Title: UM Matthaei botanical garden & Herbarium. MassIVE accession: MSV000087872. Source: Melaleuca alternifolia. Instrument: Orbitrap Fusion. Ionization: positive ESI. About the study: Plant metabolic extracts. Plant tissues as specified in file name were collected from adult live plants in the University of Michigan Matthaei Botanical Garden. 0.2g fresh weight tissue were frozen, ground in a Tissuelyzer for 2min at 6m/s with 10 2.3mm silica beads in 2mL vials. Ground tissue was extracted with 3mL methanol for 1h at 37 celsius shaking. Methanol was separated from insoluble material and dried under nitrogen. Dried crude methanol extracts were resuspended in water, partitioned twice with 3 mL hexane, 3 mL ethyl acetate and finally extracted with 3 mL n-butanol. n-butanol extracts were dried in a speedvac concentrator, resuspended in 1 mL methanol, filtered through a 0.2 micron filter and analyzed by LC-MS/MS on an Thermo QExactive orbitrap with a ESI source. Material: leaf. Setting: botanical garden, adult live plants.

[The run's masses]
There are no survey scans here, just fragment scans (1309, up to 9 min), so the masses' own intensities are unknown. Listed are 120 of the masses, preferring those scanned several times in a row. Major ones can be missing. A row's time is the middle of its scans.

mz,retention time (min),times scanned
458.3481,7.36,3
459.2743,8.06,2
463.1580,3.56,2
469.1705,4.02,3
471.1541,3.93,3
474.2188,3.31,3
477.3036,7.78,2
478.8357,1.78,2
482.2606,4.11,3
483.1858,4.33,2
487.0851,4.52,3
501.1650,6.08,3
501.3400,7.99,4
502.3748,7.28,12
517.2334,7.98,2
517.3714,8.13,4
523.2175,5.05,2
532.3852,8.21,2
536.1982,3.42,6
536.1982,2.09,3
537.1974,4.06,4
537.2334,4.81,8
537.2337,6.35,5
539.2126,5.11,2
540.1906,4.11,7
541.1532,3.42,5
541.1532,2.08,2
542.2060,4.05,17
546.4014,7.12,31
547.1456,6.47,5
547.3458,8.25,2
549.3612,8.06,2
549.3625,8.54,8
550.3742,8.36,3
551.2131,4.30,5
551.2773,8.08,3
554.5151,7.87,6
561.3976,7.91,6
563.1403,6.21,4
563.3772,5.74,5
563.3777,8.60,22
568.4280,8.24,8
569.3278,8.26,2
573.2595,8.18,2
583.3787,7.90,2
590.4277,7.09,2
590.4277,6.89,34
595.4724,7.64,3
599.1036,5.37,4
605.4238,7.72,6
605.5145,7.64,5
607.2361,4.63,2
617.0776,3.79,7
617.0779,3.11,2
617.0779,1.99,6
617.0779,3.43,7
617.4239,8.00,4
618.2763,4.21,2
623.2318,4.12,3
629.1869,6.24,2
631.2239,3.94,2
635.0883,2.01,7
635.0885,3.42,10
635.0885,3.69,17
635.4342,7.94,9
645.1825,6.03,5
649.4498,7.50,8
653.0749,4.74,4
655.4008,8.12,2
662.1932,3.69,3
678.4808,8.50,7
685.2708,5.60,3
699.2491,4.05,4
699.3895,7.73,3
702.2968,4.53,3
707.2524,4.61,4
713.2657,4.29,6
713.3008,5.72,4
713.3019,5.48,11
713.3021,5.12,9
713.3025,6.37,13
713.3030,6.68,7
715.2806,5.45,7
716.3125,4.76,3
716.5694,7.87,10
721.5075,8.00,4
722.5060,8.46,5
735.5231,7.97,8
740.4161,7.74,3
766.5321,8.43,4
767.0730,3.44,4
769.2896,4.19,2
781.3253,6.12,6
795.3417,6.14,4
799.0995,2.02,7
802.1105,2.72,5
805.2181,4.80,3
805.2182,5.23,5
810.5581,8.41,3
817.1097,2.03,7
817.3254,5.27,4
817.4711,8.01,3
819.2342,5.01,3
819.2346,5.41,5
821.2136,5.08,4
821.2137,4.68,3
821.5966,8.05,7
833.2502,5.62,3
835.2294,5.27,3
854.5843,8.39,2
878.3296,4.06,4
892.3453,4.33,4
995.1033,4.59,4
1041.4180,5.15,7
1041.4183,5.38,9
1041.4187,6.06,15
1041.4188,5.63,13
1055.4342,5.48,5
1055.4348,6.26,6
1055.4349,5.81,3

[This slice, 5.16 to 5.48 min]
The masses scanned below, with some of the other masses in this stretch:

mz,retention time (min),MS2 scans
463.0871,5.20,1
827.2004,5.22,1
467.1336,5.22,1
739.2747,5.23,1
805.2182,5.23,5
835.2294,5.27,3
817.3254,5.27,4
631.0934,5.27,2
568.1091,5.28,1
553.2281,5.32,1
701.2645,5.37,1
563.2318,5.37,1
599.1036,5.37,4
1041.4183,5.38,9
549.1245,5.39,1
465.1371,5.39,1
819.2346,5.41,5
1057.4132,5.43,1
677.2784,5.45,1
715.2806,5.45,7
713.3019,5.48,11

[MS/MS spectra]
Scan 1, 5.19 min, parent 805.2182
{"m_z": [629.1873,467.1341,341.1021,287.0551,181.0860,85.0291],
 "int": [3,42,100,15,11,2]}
Likely formula C37H40O20 ([M+H]+, ion C37H41O20+). Confidence 0.78.
Fragment ions: 181.0860 = C10H13O3+ | 287.0551 = C15H11O6+ | 341.1021 = C19H17O6+ | 467.1341 = C25H23O9+

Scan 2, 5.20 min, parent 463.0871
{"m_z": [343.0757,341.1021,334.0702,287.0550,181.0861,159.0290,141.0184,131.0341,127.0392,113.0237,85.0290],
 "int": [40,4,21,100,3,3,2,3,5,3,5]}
[M+H]+ of C21H18O12; probably Kaempferol 3-glucuronide, O=C(O)C1OC(Oc2c(-c3ccc(O)cc3)oc3cc(O)cc(O)c3c2=O)C(O)C(O)C1O or a near isomer. Confidence 0.76.
Ranked candidates for C21H18O12 [M+H]+: 0.31 Kaempferol 3-glucuronide, O=C(O)C1OC(Oc2c(-c3ccc(O)cc3)oc3cc(O)cc(O)c3c2=O)C(O)C(O)C1O | 0.69 none of these
Fragment ions: 85.0290 = C4H5O2+ | 127.0392 = C6H7O3+ | 287.0550 = C15H11O6+ | 334.0702 = C16H14O8+•

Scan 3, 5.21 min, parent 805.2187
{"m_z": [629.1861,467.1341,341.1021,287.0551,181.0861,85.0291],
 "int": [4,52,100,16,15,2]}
Likely formula C37H40O20 ([M+H]+, ion C37H41O20+). Confidence 0.78.
Fragment ions: 181.0861 = C10H13O3+ | 287.0551 = C15H11O6+ | 341.1021 = C19H17O6+ | 467.1341 = C25H23O9+

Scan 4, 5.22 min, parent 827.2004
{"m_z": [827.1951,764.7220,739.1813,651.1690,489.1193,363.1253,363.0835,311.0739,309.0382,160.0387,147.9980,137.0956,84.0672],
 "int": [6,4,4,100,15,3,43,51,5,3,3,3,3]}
Elutes with scan 1, and the two masses fit one molecule, C37H40O20, as [M+H]+ there and [M+Na]+ here. From this scan alone: Likely formula C39H38O20 ([M+H]+, ion C39H39O20+). This scan alone may not settle the call. Confidence 0.82.
Ranked candidates for C39H38O20 [M+H]+: 0.08 O=C(O)CC(=O)OCC1OC(c2c(OC3OC(COC(=O)C=Cc4ccc(O)cc4)C(O)C(O)C3O)cc3oc(-c4ccc(O)cc4)cc(=O)c3c2O)C(O)C(O)C1O (in silico) | 0.03 O=C(O)CC(=O)OCC1OC(c2c(O)cc3oc(-c4ccc(O)cc4)cc(=O)c3c2O)C(OC2OC(COC(=O)C=Cc3ccc(O)cc3)C(O)C(O)C2O)C(O)C1O (in silico) | 0.89 none of these
Fragment ions: 309.0382 = C17H9O6+ | 489.1193 = C27H21O9+ | 651.1690 = C33H31O14+ | 827.1951 = precursor

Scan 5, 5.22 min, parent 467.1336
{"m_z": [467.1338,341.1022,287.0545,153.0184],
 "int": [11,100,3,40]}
Ion formula probably C25H23O9+. Another ion of the same compound would help confirm this. Confidence 0.76.
Fragment ions: 153.0184 = C7H5O4+ | 341.1022 = C19H17O6+ | 467.1338 = precursor

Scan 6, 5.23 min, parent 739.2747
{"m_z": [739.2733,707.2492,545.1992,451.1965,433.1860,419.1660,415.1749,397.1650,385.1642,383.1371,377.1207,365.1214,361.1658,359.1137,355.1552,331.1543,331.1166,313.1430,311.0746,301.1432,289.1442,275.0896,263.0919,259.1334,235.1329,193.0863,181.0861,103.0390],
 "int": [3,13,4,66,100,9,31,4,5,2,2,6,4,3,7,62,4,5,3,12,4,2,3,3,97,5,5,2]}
Formula candidates: C42H43O12+ 0.56. Top candidate: [M+H]+ of C42H42O12. Assuming C42H43O12+: peaks explained: 707.2492 C41H39O11+, 545.1992 C35H29O6+, 451.1965 C23H31O9+, 433.1860 C23H29O8+, 419.1660 C29H23O3+, 415.1749 C23H27O7+, 397.1650 C23H25O6+, 385.1642 C22H25O6+, 355.1552 C21H23O5+, 331.1543 C19H23O5+, 313.1430 C19H21O4+, 301.1432 C18H21O4+, 235.1329 C14H19O3+, 193.0863 C11H13O3+, 181.0861 C10H13O3+. Mass differences fit CH4O to 707.2492.

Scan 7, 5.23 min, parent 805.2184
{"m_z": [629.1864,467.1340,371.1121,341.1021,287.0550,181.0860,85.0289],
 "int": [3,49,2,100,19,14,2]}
Likely formula C37H40O20 ([M+H]+, ion C37H41O20+). Confidence 0.78.
Fragment ions: 181.0860 = C10H13O3+ | 287.0550 = C15H11O6+ | 341.1021 = C19H17O6+ | 467.1340 = C25H23O9+

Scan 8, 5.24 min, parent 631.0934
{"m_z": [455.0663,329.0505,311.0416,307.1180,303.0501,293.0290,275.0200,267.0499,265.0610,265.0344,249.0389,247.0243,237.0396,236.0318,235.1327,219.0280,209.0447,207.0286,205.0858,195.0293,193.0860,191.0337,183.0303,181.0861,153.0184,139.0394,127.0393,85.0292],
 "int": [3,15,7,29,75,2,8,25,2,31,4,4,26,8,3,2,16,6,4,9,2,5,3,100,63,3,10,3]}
[M+H]+ of C28H22O17; a weak lead is O=C(OC1C(Oc2c(-c3ccc(O)c(O)c3)oc3cc(O)cc(O)c3c2=O)OC(C(=O)O)C(O)C1O)c1cc(O)c(O)c(O)c1 or something close to it. Confidence 0.52.
Fragment ions: 127.0393 = C6H7O3+ | 153.0184 = C7H5O4+ | 181.0861 = C10H13O3+ | 191.0337 = C10H7O4+ | 195.0293 = C9H7O5+ | 205.0858 = C12H13O3+ | 207.0286 = C10H7O5+ | 209.0447 = C10H9O5+ | 237.0396 = C11H9O6+ | 247.0243 = C12H7O6+ | 249.0389 = C12H9O6+ | 265.0344 = C12H9O7+ | 267.0499 = C12H11O7+ | 275.0200 = C13H7O7+ | 303.0501 = C15H11O7+ | 311.0416 = C13H11O9+ | 329.0505 = C13H13O10+

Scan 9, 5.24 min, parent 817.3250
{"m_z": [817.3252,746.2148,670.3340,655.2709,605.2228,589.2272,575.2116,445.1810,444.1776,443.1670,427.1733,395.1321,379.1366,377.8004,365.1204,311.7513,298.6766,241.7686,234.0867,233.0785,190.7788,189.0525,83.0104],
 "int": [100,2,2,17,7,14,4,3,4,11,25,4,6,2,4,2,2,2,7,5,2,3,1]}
Ion formula probably C39H54NaO17+. This scan alone may not settle the call. Confidence 0.79.
Fragment ions: 83.0104 = C2H4NaO2+ | 189.0525 = C9H10NaO3+ | 233.0785 = C11H14NaO4+ | 234.0867 = C11H15NaO4+• | 365.1204 = C16H22NaO8+ | 379.1366 = C17H24NaO8+ | 427.1733 = C22H28NaO7+ | 445.1810 = C31H25O3+ | 655.2709 = C33H44NaO12+ | 817.3252 = precursor

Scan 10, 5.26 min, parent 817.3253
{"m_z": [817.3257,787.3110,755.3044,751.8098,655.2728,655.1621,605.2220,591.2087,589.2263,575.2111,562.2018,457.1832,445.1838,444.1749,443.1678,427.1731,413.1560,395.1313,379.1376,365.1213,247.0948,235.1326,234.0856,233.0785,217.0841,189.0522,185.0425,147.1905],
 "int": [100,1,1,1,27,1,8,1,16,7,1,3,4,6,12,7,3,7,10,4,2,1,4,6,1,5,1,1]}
Ion formula probably C39H54NaO17+. This scan alone may not settle the call. Confidence 0.79.
Fragment ions: 185.0425 = C6H10NaO5+ | 189.0522 = C9H10NaO3+ | 233.0785 = C11H14NaO4+ | 234.0856 = C11H15NaO4+• | 247.0948 = C12H16NaO4+ | 365.1213 = C16H22NaO8+ | 395.1313 = C17H24NaO9+ | 427.1731 = C22H28NaO7+ | 443.1678 = C22H28NaO8+ | 444.1749 = C22H29NaO8+• | 457.1832 = C23H30NaO8+ | 591.2087 = C29H35O13+ | 655.2728 = C33H44NaO12+ | 817.3257 = precursor

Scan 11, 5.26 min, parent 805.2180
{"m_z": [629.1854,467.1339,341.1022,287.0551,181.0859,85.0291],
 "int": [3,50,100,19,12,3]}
Likely formula C37H40O20 ([M+H]+, ion C37H41O20+). Confidence 0.78.
Fragment ions: 181.0859 = C10H13O3+ | 287.0551 = C15H11O6+ | 341.1022 = C19H17O6+ | 467.1339 = C25H23O9+

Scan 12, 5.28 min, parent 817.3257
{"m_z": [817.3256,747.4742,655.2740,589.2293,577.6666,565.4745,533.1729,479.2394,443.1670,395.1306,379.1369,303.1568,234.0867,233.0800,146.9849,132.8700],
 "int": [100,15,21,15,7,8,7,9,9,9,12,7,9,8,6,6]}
Ion formula probably C39H54NaO17+. Confidence 0.81.
Fragment ions: 233.0800 = C13H13O4+ | 234.0867 = C11H15NaO4+• | 303.1568 = C16H24NaO4+ | 379.1369 = C17H24NaO8+ | 395.1306 = C17H24NaO9+ | 443.1670 = C22H28NaO8+ | 479.2394 = C27H36NaO6+ | 533.1729 = C19H33O17+ | 655.2740 = C33H44NaO12+ | 817.3256 = precursor

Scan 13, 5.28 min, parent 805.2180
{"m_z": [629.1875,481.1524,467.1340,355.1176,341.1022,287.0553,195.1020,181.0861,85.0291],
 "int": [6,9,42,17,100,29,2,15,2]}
Likely formula C37H40O20 ([M+H]+, ion C37H41O20+). Confidence 0.77.
Fragment ions: 181.0861 = C10H13O3+ | 287.0553 = C15H11O6+ | 341.1022 = C19H17O6+ | 355.1176 = C20H19O6+ | 467.1340 = C25H23O9+ | 629.1875 = C31H33O14+

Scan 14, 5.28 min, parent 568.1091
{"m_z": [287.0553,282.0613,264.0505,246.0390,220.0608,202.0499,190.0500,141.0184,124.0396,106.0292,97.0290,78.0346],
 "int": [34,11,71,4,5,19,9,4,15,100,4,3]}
Formula candidates: C27H22NO13+ 0.81. Top candidate: [M+NH4]+ of C27H18O13. Assuming C27H22NO13+: assigned product ions: 287.0553 C15H11O6+, 282.0613 C12H12NO7+, 264.0505 C12H10NO6+, 246.0390 C12H8NO5+, 220.0608 C11H10NO4+, 202.0499 C11H8NO3+, 190.0500 C10H8NO3+, 141.0184 C6H5O4+, 97.0290 C5H5O2+.

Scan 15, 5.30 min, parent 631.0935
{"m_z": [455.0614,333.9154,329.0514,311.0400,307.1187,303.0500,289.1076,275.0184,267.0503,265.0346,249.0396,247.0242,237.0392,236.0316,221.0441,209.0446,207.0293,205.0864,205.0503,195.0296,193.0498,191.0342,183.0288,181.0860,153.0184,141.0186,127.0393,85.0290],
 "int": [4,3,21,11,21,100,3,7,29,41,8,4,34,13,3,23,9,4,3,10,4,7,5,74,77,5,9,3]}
[M+H]+ of C28H22O17; a weak lead is O=C(OC1C(Oc2c(-c3ccc(O)c(O)c3)oc3cc(O)cc(O)c3c2=O)OC(C(=O)O)C(O)C1O)c1cc(O)c(O)c(O)c1 or something close to it. Confidence 0.52. Likely class: Flavonoids.
Fragment ions: 127.0393 = C6H7O3+ | 141.0186 = C6H5O4+ | 153.0184 = C7H5O4+ | 181.0860 = C10H13O3+ | 183.0288 = C8H7O5+ | 191.0342 = C10H7O4+ | 193.0498 = C10H9O4+ | 195.0296 = C9H7O5+ | 207.0293 = C10H7O5+ | 209.0446 = C10H9O5+ | 236.0316 = C11H8O6+• | 237.0392 = C11H9O6+ | 247.0242 = C12H7O6+ | 249.0396 = C12H9O6+ | 265.0346 = C12H9O7+ | 267.0503 = C12H11O7+ | 275.0184 = C13H7O7+ | 303.0500 = C15H11O7+ | 311.0400 = C13H11O9+ | 329.0514 = C13H13O10+ | 455.0614 = C22H15O11+

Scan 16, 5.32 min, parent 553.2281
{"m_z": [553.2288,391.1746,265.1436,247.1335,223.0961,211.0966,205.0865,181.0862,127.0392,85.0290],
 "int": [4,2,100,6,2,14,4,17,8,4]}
Ion formula probably C27H37O12+. Confidence 0.80.
Fragment ions: 127.0392 = C6H7O3+ | 181.0862 = C10H13O3+ | 211.0966 = C11H15O4+ | 247.1335 = C15H19O3+ | 265.1436 = C15H21O4+ | 553.2288 = precursor

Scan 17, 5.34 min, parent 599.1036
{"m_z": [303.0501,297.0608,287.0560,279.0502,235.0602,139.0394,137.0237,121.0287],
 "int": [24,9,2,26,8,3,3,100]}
Ion formula C28H23O15+; adduct and structure open. Confidence 1.00. Likely class: Flavonoids.
Fragment ions: 121.0287 = C7H5O2+ | 235.0602 = C12H11O5+ | 279.0502 = C13H11O7+ | 297.0608 = C13H13O8+ | 303.0501 = C15H11O7+

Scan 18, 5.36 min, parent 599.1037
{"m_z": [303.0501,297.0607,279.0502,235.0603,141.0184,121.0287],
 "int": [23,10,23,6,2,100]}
Ion formula C28H23O15+; adduct and structure open. Confidence 1.00. Likely class: Flavonoids.
Fragment ions: 121.0287 = C7H5O2+ | 235.0603 = C12H11O5+ | 279.0502 = C13H11O7+ | 297.0607 = C13H13O8+ | 303.0501 = C15H11O7+

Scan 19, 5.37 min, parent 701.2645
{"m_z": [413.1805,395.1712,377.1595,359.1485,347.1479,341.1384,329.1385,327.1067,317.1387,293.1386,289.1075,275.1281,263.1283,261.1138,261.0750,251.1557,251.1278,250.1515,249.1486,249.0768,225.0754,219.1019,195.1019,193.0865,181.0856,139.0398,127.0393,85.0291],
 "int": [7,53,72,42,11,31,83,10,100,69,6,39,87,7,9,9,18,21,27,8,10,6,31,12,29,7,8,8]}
Ion formula probably C32H45O17+. Confidence 0.84.
Fragment ions: 85.0291 = C4H5O2+ | 127.0393 = C6H7O3+ | 139.0398 = C7H7O3+ | 181.0856 = C10H13O3+ | 193.0865 = C11H13O3+ | 195.1019 = C11H15O3+ | 219.1019 = C13H15O3+ | 225.0754 = C11H13O5+ | 249.0768 = C13H13O5+ | 249.1486 = C15H21O3+ | 251.1278 = C14H19O4+ | 261.0750 = C14H13O5+ | 261.1138 = C15H17O4+ | 263.1283 = C15H19O4+ | 275.1281 = C16H19O4+ | 289.1075 = C16H17O5+ | 293.1386 = C16H21O5+ | 317.1387 = C18H21O5+ | 327.1067 = C15H19O8+ | 329.1385 = C19H21O5+ | 341.1384 = C20H21O5+ | 347.1479 = C19H23O6+ | 359.1485 = C20H23O6+ | 377.1595 = C20H25O7+ | 395.1712 = C20H27O8+ | 413.1805 = C20H29O9+

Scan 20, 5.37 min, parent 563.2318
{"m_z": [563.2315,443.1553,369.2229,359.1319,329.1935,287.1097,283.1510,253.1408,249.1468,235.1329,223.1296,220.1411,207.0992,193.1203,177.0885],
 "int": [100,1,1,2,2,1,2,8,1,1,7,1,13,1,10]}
Likely formula C23H40O14 ([M+Na]+, ion C23H40NaO14+). Another ion of the same compound would help confirm this. Confidence 0.87.
Fragment ions: 177.0885 = C9H14NaO2+ | 193.1203 = C10H18NaO2+ | 207.0992 = C10H16NaO3+ | 223.1296 = C11H20NaO3+ | 235.1329 = C14H19O3+ | 249.1468 = C13H22NaO3+ | 253.1408 = C12H22NaO4+ | 283.1510 = C13H24NaO5+ | 287.1097 = C11H20NaO7+ | 329.1935 = C15H30NaO6+ | 359.1319 = C14H24NaO9+ | 443.1553 = C20H27O11+ | 563.2315 = precursor

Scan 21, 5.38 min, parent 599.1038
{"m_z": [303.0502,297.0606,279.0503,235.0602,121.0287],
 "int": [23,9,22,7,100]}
Ion formula C28H23O15+; adduct and structure open. Confidence 1.00.
Fragment ions: 121.0287 = C7H5O2+ | 235.0602 = C12H11O5+ | 279.0503 = C13H11O7+ | 297.0606 = C13H13O8+ | 303.0502 = C15H11O7+

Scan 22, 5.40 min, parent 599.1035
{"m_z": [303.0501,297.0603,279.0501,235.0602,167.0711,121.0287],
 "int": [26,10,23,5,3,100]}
Ion formula C28H23O15+; adduct and structure open. Confidence 1.00. Likely class: Flavonoids.
Fragment ions: 121.0287 = C7H5O2+ | 235.0602 = C12H11O5+ | 279.0501 = C13H11O7+ | 297.0603 = C13H13O8+ | 303.0501 = C15H11O7+

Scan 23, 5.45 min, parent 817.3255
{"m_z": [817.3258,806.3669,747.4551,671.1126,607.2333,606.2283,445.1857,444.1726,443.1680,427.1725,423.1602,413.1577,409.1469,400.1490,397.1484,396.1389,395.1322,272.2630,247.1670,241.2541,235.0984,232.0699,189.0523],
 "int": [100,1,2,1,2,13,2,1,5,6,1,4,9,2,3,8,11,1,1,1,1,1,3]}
Ion formula probably C39H54NaO17+. This scan alone may not settle the call. Confidence 0.77.
Fragment ions: 189.0523 = C9H10NaO3+ | 241.2541 = C16H33O+ | 247.1670 = C14H24NaO2+ | 396.1389 = C17H25NaO9+• | 400.1490 = C20H25NaO7+• | 409.1469 = C18H26NaO9+ | 423.1602 = C28H23O4+ | 427.1725 = C22H28NaO7+ | 443.1680 = C22H28NaO8+ | 817.3258 = precursor

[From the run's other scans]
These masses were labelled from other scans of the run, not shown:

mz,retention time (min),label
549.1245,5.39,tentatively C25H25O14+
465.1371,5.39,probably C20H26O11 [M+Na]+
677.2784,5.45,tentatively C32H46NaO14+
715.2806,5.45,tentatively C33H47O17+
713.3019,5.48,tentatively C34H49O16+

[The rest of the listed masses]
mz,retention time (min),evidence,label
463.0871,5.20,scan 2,"likely Kaempferol 3-glucuronide or an isomer, C21H18O12 [M+H]+"
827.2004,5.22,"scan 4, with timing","probably C39H38O20 [M+H]+, though it may just be [M+Na]+ of the molecule that gives 805.2182 (C37H40O20)"
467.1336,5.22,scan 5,tentatively C25H23O9+
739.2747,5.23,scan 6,unassigned
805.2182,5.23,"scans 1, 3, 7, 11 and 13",probably C37H40O20 [M+H]+
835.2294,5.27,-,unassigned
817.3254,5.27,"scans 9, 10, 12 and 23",tentatively C39H54NaO17+
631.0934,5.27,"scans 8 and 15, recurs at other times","tentatively O=C(OC1C(Oc2c(-c3ccc(O)c(O)c3)oc3cc(O)cc(O)c3c2=O)OC(C(=O)O)C(O)C1O)c1cc(O)c(O)c(O)c1 or an isomer, C28H22O17 [M+H]+ (perhaps background, or a peak's tail)"
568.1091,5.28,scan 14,unassigned
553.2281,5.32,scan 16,tentatively C27H37O12+
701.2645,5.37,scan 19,tentatively C32H45O17+
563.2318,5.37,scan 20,probably C23H40O14 [M+Na]+
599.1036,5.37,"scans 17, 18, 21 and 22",C28H23O15+
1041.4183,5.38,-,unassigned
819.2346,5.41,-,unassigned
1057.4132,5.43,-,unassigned